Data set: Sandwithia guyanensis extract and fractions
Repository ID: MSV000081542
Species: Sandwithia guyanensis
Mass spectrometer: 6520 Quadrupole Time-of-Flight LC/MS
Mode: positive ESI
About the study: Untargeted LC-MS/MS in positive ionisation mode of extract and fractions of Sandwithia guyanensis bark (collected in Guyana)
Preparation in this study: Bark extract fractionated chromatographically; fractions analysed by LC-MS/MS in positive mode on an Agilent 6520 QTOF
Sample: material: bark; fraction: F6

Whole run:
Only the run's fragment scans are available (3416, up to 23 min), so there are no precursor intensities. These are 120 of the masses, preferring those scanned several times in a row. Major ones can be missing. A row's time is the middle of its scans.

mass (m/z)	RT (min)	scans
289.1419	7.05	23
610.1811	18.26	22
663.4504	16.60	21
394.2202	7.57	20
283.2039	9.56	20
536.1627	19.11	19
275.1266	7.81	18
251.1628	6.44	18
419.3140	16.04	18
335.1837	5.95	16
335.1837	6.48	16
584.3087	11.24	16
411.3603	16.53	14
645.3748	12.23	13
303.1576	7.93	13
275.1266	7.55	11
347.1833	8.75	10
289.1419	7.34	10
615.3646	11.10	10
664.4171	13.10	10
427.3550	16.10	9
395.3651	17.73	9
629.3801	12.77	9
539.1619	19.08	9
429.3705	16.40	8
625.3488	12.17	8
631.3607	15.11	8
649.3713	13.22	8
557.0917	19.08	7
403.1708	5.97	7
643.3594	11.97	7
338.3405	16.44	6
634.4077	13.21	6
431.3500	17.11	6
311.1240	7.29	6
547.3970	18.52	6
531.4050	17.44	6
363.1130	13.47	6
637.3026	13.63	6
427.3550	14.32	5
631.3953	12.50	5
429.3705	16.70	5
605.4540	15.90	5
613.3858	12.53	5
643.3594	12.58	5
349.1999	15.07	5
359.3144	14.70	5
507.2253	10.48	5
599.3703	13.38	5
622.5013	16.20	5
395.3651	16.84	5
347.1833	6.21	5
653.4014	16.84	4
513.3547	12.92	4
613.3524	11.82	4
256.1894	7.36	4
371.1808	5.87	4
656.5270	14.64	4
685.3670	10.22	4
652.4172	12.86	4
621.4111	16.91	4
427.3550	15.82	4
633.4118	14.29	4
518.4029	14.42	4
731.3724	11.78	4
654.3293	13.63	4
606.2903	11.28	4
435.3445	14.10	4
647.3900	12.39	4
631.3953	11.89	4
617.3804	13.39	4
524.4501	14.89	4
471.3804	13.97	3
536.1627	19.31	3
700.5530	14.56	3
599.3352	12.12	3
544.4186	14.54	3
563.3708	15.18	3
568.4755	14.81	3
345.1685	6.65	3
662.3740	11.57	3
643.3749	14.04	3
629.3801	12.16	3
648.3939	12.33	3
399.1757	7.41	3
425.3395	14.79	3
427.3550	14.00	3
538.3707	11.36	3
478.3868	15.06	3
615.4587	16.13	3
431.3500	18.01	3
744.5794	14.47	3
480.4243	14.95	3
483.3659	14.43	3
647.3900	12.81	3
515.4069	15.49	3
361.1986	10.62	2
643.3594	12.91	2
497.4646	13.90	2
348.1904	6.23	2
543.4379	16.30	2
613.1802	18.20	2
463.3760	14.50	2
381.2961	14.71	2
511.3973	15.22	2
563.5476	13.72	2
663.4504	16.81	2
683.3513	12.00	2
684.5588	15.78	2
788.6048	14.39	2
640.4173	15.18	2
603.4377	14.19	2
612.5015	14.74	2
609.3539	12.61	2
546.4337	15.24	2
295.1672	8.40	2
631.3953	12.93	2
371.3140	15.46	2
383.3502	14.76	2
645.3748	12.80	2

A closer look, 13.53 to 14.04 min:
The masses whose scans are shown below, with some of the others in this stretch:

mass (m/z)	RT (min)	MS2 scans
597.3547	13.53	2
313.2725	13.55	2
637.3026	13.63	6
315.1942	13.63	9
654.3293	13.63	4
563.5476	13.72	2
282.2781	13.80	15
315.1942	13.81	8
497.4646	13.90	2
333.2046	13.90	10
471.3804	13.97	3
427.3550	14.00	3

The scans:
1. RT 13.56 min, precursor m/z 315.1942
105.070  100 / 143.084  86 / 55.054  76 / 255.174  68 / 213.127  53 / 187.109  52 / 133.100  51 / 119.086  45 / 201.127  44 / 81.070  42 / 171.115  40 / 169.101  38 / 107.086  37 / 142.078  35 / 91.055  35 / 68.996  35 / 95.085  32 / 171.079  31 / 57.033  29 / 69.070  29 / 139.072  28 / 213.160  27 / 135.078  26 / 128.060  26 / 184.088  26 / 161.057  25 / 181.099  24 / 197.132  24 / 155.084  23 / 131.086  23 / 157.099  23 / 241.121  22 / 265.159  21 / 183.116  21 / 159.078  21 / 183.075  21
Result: Ion formula C20H27O3+; adduct and structure open. Estimated probability 0.99.
Assigned peaks:
  55.054 C4H7+
  69.070 C5H9+
  81.070 C6H9+
  91.055 C7H7+
  95.085 C7H11+
  105.070 C8H9+
  107.086 C8H11+
  119.086 C9H11+
  131.086 C10H11+
  142.078 C11H10+•
  169.101 C13H13+
  184.088 C13H12O+•
  197.132 C15H17+
  201.127 C14H17O+
  213.127 C15H17O+
  255.174 C18H23O+ (C2H4O2 lost)
  265.159 C19H21O+

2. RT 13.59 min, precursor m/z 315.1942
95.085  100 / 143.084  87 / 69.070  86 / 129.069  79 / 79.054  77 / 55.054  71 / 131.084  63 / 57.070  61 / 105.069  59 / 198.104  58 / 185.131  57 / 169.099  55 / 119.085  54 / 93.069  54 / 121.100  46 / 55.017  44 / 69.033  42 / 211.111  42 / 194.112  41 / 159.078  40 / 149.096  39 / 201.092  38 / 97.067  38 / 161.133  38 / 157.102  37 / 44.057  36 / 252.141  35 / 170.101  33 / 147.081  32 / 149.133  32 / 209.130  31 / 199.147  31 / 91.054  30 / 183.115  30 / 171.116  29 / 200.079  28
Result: Ion formula C20H27O3+; adduct and structure open. Estimated probability 0.99.
Assigned peaks:
  55.017 C3H3O+
  55.054 C4H7+
  57.070 C4H9+
  69.033 C4H5O+
  69.070 C5H9+
  79.054 C6H7+
  91.054 C7H7+
  95.085 C7H11+
  105.069 C8H9+
  119.085 C9H11+
  129.069 C10H9+
  147.081 C10H11O+
  149.096 C10H13O+
  149.133 C11H17+
  157.102 C12H13+
  161.133 C12H17+
  198.104 C14H14O+•
  199.147 C15H19+

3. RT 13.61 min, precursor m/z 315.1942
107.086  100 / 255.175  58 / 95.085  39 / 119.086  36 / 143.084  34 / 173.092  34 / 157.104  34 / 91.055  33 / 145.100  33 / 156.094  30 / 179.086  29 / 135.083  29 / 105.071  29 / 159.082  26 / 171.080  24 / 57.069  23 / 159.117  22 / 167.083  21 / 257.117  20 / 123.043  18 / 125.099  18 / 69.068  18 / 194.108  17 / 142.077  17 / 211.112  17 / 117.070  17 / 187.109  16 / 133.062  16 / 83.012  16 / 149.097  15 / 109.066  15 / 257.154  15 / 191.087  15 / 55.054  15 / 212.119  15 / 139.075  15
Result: Ion formula C20H27O3+; adduct and structure open. Estimated probability 0.99.
Assigned peaks:
  55.054 C4H7+
  57.069 C4H9+
  83.012 C4H3O2+
  91.055 C7H7+
  95.085 C7H11+
  107.086 C8H11+
  117.070 C9H9+
  119.086 C9H11+
  139.075 C8H11O2+
  149.097 C10H13O+
  156.094 C12H12+•
  159.117 C12H15+
  171.080 C12H11O+
  194.108 C15H14+•
  211.112 C15H15O+
  212.119 C15H16O+•
  255.175 C18H23O+ (C2H4O2 lost)
  257.117 C16H17O3+ (C4H10 lost)
  257.154 C17H21O2+ (C3H6O lost)

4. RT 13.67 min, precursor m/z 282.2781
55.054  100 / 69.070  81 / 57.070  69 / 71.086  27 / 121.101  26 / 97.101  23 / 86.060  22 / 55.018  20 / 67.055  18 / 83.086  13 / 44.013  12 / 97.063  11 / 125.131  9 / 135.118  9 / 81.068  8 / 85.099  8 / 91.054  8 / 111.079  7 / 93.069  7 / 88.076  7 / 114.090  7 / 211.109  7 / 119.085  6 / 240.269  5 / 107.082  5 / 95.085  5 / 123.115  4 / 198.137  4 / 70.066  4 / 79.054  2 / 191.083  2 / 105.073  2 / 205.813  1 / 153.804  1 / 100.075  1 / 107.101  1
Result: Ion formula C18H36NO+; adduct and structure open. Estimated probability 1.00. Class: Fatty Acyls.
Assigned peaks:
  44.013 CH2NO+
  55.018 C3H3O+
  55.054 C4H7+
  57.070 C4H9+
  67.055 C5H7+
  69.070 C5H9+
  71.086 C5H11+
  83.086 C6H11+
  86.060 C4H8NO+
  88.076 C4H10NO+
  91.054 C7H7+
  93.069 C7H9+
  95.085 C7H11+
  97.101 C7H13+
  135.118 C10H15+
  240.269 C16H34N+ (C2H2O lost)

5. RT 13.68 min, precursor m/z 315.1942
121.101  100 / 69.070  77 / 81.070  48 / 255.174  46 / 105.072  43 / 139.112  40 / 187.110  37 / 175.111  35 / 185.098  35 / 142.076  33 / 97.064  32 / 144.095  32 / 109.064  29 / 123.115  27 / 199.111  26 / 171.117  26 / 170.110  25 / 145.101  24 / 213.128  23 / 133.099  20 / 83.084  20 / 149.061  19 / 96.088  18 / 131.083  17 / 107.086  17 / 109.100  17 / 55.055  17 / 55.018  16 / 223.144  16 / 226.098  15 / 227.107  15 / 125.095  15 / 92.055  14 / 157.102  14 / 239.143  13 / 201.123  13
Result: Ion formula C20H27O3+; adduct and structure open. Estimated probability 1.00.
Assigned peaks:
  55.018 C3H3O+
  55.055 C4H7+
  69.070 C5H9+
  81.070 C6H9+
  107.086 C8H11+
  109.064 C7H9O+
  125.095 C8H13O+
  139.112 C9H15O+
  145.101 C11H13+
  149.061 C9H9O2+
  157.102 C12H13+
  170.110 C13H14+•
  171.117 C13H15+
  199.111 C14H15O+
  213.128 C15H17O+
  226.098 C15H14O2+•
  227.107 C15H15O2+ (C5H12O lost)
  239.143 C17H19O+ (C3H8O2 lost)
  255.174 C18H23O+ (C2H4O2 lost)

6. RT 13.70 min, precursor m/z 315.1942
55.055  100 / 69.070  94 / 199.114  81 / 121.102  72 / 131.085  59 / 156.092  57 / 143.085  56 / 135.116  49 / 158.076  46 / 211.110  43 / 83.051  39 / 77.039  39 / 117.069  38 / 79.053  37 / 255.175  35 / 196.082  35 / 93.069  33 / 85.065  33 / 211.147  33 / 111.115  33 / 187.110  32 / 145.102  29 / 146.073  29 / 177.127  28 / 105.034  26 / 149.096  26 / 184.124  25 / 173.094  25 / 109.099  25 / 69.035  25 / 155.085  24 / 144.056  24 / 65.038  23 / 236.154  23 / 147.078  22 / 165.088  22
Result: Ion formula C20H27O3+; adduct and structure open. Estimated probability 0.97.
Assigned peaks:
  55.055 C4H7+
  69.035 C4H5O+
  69.070 C5H9+
  77.039 C6H5+
  85.065 C5H9O+
  93.069 C7H9+
  105.034 C7H5O+
  117.069 C9H9+
  131.085 C10H11+
  135.116 C10H15+
  143.085 C11H11+
  144.056 C10H8O+•
  146.073 C10H10O+•
  149.096 C10H13O+
  155.085 C12H11+
  177.127 C12H17O+
  184.124 C14H16+•
  255.175 C18H23O+ (C2H4O2 lost)
Structure candidates for C20H26O3 [M+H]+, most likely first:
  Jolkinolide A, CC1=C2C(=CC3C4(C)CCCC(C)(C)C4CCC34OC24)OC1=O, p=0.13
  CC=C(C)C(=O)OCc1c(C)coc1CC1=CCCC(C)=C1C, p=0.04
  none of these, p=0.83

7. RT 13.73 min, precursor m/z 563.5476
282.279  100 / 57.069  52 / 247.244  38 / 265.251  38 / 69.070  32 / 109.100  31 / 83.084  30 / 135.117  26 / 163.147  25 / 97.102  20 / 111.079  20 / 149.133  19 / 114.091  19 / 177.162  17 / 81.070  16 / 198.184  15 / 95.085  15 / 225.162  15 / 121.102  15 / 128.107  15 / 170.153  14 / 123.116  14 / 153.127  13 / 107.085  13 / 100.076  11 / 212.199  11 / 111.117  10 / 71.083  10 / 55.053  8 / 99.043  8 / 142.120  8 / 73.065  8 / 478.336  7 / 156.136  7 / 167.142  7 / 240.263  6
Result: Ion formula C36H71N2O2+; adduct and structure open. Estimated probability 1.00. Class: Fatty Acyls.
Assigned peaks:
  57.069 C4H9+
  69.070 C5H9+
  73.065 C4H9O+
  81.070 C6H9+
  95.085 C7H11+
  97.102 C7H13+
  99.043 C5H7O2+
  100.076 C5H10NO+
  107.085 C8H11+
  111.117 C8H15+
  114.091 C6H12NO+
  123.116 C9H15+
  128.107 C7H14NO+
  135.117 C10H15+
  149.133 C11H17+
  153.127 C10H17O+
  167.142 C11H19O+
  282.279 C18H36NO+

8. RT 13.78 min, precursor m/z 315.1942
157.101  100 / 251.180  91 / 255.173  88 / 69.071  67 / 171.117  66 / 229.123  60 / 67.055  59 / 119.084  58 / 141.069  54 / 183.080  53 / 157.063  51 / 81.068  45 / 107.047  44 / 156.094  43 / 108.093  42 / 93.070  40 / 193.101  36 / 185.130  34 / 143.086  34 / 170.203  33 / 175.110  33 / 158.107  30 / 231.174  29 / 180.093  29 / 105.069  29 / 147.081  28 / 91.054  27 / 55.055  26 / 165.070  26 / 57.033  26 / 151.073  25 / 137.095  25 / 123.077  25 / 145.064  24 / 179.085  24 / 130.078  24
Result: Ion formula C20H27O3+; adduct and structure open. Estimated probability 0.99.
Assigned peaks:
  55.055 C4H7+
  57.033 C3H5O+
  67.055 C5H7+
  69.071 C5H9+
  91.054 C7H7+
  93.070 C7H9+
  130.078 C10H10+•
  143.086 C11H11+
  147.081 C10H11O+
  156.094 C12H12+•
  157.101 C12H13+
  165.070 C13H9+
  171.117 C13H15+
  180.093 C14H12+•
  183.080 C13H11O+
  229.123 C15H17O2+ (C5H10O lost)
  231.174 C16H23O+ (C4H4O2 lost)
  251.180 C19H23+ (CH2O2 + H2O lost)
  255.173 C18H23O+ (C2H4O2 lost)

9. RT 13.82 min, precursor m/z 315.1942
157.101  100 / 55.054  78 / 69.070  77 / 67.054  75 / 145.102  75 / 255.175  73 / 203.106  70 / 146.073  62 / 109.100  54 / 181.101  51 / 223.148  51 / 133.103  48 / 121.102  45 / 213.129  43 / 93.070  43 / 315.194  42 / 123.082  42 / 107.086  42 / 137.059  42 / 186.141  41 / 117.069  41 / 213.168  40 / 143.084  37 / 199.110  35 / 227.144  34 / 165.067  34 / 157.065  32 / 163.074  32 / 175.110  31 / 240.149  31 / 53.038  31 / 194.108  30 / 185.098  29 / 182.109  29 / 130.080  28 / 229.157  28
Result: Ion formula C20H27O3+; adduct and structure open. Estimated probability 1.00.
Assigned peaks:
  53.038 C4H5+
  55.054 C4H7+
  67.054 C5H7+
  69.070 C5H9+
  93.070 C7H9+
  107.086 C8H11+
  137.059 C8H9O2+
  145.102 C11H13+
  146.073 C10H10O+•
  157.065 C11H9O+
  157.101 C12H13+
  181.101 C14H13+
  182.109 C14H14+•
  186.141 C14H18+•
  203.106 C13H15O2+
  223.148 C17H19+ (C3H8O3 lost)
  227.144 C16H19O+ (C4H8O2 lost)
  255.175 C18H23O+ (C2H4O2 lost)
  315.194 C20H27O3+ precursor
Structure candidates for C20H26O3 [M+H]+, most likely first:
  4-Oxoretinoic acid, CC(C=CC1=C(C)C(=O)CCC1(C)C)=CC=CC(C)=CC(=O)O, p=0.45
  none of these, p=0.55

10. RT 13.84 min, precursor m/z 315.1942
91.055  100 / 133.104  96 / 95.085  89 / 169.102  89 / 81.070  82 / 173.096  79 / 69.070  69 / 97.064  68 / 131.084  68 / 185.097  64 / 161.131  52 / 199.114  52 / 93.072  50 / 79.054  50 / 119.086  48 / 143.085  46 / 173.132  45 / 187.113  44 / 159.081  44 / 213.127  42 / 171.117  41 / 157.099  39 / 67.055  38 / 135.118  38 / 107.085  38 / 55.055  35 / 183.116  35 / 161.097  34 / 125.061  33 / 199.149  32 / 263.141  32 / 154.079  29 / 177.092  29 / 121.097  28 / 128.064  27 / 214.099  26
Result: Ion formula C20H27O3+; adduct and structure open. Estimated probability 1.00.
Assigned peaks:
  55.055 C4H7+
  69.070 C5H9+
  79.054 C6H7+
  81.070 C6H9+
  91.055 C7H7+
  95.085 C7H11+
  97.064 C6H9O+
  107.085 C8H11+
  119.086 C9H11+
  125.061 C7H9O2+
  135.118 C10H15+
  143.085 C11H11+
  159.081 C11H11O+
  161.097 C11H13O+
  169.102 C13H13+
  171.117 C13H15+
  173.096 C12H13O+
  173.132 C13H17+
  177.092 C11H13O2+
  183.116 C14H15+
  185.097 C13H13O+
  187.113 C13H15O+
  213.127 C15H17O+
  214.099 C14H14O2+•

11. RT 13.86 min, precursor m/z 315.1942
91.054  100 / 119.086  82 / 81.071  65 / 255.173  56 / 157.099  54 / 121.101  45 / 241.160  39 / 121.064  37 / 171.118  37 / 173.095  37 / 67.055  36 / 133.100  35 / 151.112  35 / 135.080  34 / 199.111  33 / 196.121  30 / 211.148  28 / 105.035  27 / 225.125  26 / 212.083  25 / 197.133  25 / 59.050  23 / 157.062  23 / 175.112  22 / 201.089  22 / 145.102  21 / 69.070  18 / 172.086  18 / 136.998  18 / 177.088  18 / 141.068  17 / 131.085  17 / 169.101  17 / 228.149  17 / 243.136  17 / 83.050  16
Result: Ion formula C20H27O3+; adduct and structure open. Estimated probability 0.99.
Assigned peaks:
  59.050 C3H7O+
  67.055 C5H7+
  69.070 C5H9+
  83.050 C5H7O+
  91.054 C7H7+
  105.035 C7H5O+
  119.086 C9H11+
  121.064 C8H9O+
  131.085 C10H11+
  135.080 C9H11O+
  145.102 C11H13+
  151.112 C10H15O+
  169.101 C13H13+
  171.118 C13H15+
  175.112 C12H15O+
  197.133 C15H17+
  199.111 C14H15O+
  211.148 C16H19+
  212.083 C14H12O2+•
  241.160 C17H21O+ (C3H6O2 lost)

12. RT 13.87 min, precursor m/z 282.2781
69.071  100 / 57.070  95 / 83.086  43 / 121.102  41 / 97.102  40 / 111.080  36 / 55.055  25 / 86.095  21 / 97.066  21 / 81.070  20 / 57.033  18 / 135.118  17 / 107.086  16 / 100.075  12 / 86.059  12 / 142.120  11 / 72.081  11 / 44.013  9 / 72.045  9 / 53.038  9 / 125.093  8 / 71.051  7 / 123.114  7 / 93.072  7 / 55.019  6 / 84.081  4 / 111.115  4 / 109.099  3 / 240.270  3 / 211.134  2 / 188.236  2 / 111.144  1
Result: Ion formula C18H36NO+; adduct and structure open. Estimated probability 1.00.
Assigned peaks:
  44.013 CH2NO+
  53.038 C4H5+
  55.019 C3H3O+
  55.055 C4H7+
  57.033 C3H5O+
  57.070 C4H9+
  69.071 C5H9+
  72.081 C4H10N+
  81.070 C6H9+
  83.086 C6H11+
  84.081 C5H10N+
  86.059 C4H8NO+
  97.066 C6H9O+
  100.075 C5H10NO+
  107.086 C8H11+
  111.080 C7H11O+
  135.118 C10H15+

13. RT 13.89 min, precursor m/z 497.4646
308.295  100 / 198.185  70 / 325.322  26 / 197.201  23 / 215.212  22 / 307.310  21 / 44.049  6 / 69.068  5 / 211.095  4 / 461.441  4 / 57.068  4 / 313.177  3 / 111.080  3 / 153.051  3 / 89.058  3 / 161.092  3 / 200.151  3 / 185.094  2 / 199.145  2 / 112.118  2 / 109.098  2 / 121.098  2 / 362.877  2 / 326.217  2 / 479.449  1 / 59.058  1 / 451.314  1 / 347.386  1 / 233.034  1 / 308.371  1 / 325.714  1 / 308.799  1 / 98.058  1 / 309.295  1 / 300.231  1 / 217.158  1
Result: Ion C30H61N2O3+, likely [M+H]+ of C30H60N2O3; structure open. Estimated probability 0.96. Class: Fatty Acyls.
Assigned peaks:
  44.049 C2H6N+
  197.201 C12H25N2+
  198.185 C12H24NO+
  215.212 C12H27N2O+
  307.310 C20H39N2+
  308.295 C20H38NO+
  325.322 C20H41N2O+
Structure candidates for C30H60N2O3 [M+H]+, most likely first:
  N-[2-(decanoylamino)ethyl]-12-hydroxyoctadecanamide, CCCCCCCCCC(=O)NCCNC(=O)CCCCCCCCCCC(O)CCCCCC, p=0.48
  none of these, p=0.52

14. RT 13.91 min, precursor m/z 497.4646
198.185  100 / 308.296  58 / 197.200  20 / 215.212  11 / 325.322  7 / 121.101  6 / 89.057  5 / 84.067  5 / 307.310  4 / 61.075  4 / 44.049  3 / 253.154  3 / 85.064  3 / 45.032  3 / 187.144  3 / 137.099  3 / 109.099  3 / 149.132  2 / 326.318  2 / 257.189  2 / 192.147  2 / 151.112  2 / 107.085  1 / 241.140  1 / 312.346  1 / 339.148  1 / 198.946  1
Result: Ion C30H61N2O3+, likely [M+H]+ of C30H60N2O3; structure open. Estimated probability 0.95. Class: Fatty Acyls.
Assigned peaks:
  198.185 C12H24NO+
  215.212 C12H27N2O+
  307.310 C20H39N2+
  308.296 C20H38NO+
  325.322 C20H41N2O+
Structure candidates for C30H60N2O3 [M+H]+, most likely first:
  N-[2-(decanoylamino)ethyl]-12-hydroxyoctadecanamide, CCCCCCCCCC(=O)NCCNC(=O)CCCCCCCCCCC(O)CCCCCC, p=0.48
  none of these, p=0.52

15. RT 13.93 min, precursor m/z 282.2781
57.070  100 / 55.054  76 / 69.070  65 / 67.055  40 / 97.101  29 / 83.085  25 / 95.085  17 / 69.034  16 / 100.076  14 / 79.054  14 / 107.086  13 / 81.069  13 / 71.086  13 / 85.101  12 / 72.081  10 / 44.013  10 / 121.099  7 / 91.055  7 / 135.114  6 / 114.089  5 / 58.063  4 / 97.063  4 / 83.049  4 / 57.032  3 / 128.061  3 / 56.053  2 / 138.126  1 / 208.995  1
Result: Ion formula C18H36NO+; adduct and structure open. Estimated probability 1.00.
Assigned peaks:
  44.013 CH2NO+
  55.054 C4H7+
  57.070 C4H9+
  67.055 C5H7+
  69.034 C4H5O+
  69.070 C5H9+
  71.086 C5H11+
  72.081 C4H10N+
  79.054 C6H7+
  83.085 C6H11+
  85.101 C6H13+
  91.055 C7H7+
  95.085 C7H11+
  97.101 C7H13+
  100.076 C5H10NO+
  107.086 C8H11+

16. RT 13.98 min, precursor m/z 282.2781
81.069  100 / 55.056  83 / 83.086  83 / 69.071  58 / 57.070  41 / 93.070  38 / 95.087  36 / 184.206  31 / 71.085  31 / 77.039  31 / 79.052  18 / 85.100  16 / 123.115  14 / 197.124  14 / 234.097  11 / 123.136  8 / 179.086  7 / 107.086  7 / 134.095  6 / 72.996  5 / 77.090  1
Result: Ion formula C18H36NO+; adduct and structure open. Estimated probability 0.99.
Assigned peaks:
  57.070 C4H9+
  69.071 C5H9+
  71.085 C5H11+
  77.039 C6H5+
  81.069 C6H9+
  83.086 C6H11+
  93.070 C7H9+
  107.086 C8H11+
  184.206 C12H26N+ (C6H10O lost)

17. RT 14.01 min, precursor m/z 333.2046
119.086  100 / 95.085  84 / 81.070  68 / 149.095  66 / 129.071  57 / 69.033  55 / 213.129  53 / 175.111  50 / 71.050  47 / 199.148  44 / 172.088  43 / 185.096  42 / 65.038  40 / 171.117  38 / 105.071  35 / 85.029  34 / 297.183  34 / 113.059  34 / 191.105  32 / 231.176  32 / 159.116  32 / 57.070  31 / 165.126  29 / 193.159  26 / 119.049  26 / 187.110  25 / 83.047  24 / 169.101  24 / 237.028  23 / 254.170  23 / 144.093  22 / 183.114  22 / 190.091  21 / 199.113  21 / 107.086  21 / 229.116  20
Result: Ion formula C20H29O4+; adduct and structure open. Estimated probability 1.00.
Assigned peaks:
  57.070 C4H9+
  65.038 C5H5+
  69.033 C4H5O+
  71.050 C4H7O+
  81.070 C6H9+
  85.029 C4H5O2+
  95.085 C7H11+
  105.071 C8H9+
  107.086 C8H11+
  119.049 C8H7O+
  119.086 C9H11+
  144.093 C11H12+•
  149.095 C10H13O+
  159.116 C12H15+
  169.101 C13H13+
  171.117 C13H15+
  172.088 C12H12O+•
  175.111 C12H15O+
  185.096 C13H13O+
  193.159 C13H21O+
  199.148 C15H19+

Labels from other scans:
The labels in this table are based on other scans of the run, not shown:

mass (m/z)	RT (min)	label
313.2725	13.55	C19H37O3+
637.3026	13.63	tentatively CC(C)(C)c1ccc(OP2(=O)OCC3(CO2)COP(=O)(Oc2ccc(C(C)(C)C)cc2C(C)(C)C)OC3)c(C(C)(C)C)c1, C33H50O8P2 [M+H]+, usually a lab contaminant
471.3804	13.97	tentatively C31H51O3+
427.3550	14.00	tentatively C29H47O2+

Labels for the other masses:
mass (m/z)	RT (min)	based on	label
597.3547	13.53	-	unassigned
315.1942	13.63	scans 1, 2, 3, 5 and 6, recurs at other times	C20H27O3+ (perhaps background, or a peak's tail)
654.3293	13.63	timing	probably [M+NH4]+ of the molecule that gives 637.3026 (C33H50O8P2), usually a lab contaminant
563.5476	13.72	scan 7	C36H71N2O2+
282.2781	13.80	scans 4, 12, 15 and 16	C18H36NO+
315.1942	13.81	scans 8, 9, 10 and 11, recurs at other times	C20H27O3+ (perhaps background, or a peak's tail)
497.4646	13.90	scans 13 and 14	probably C30H60N2O3 [M+H]+
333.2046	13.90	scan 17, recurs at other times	C20H29O4+ (perhaps background, or a peak's tail)

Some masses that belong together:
- At 13.63 min, 2 masses probably come from one molecule, tentatively CC(C)(C)c1ccc(OP2(=O)OCC3(CO2)COP(=O)(Oc2ccc(C(C)(C)C)cc2C(C)(C)C)OC3)c(C(C)(C)C)c1 (C33H50O8P2), usually a lab contaminant: 637.3026 [M+H]+ and 654.3293 [M+NH4]+.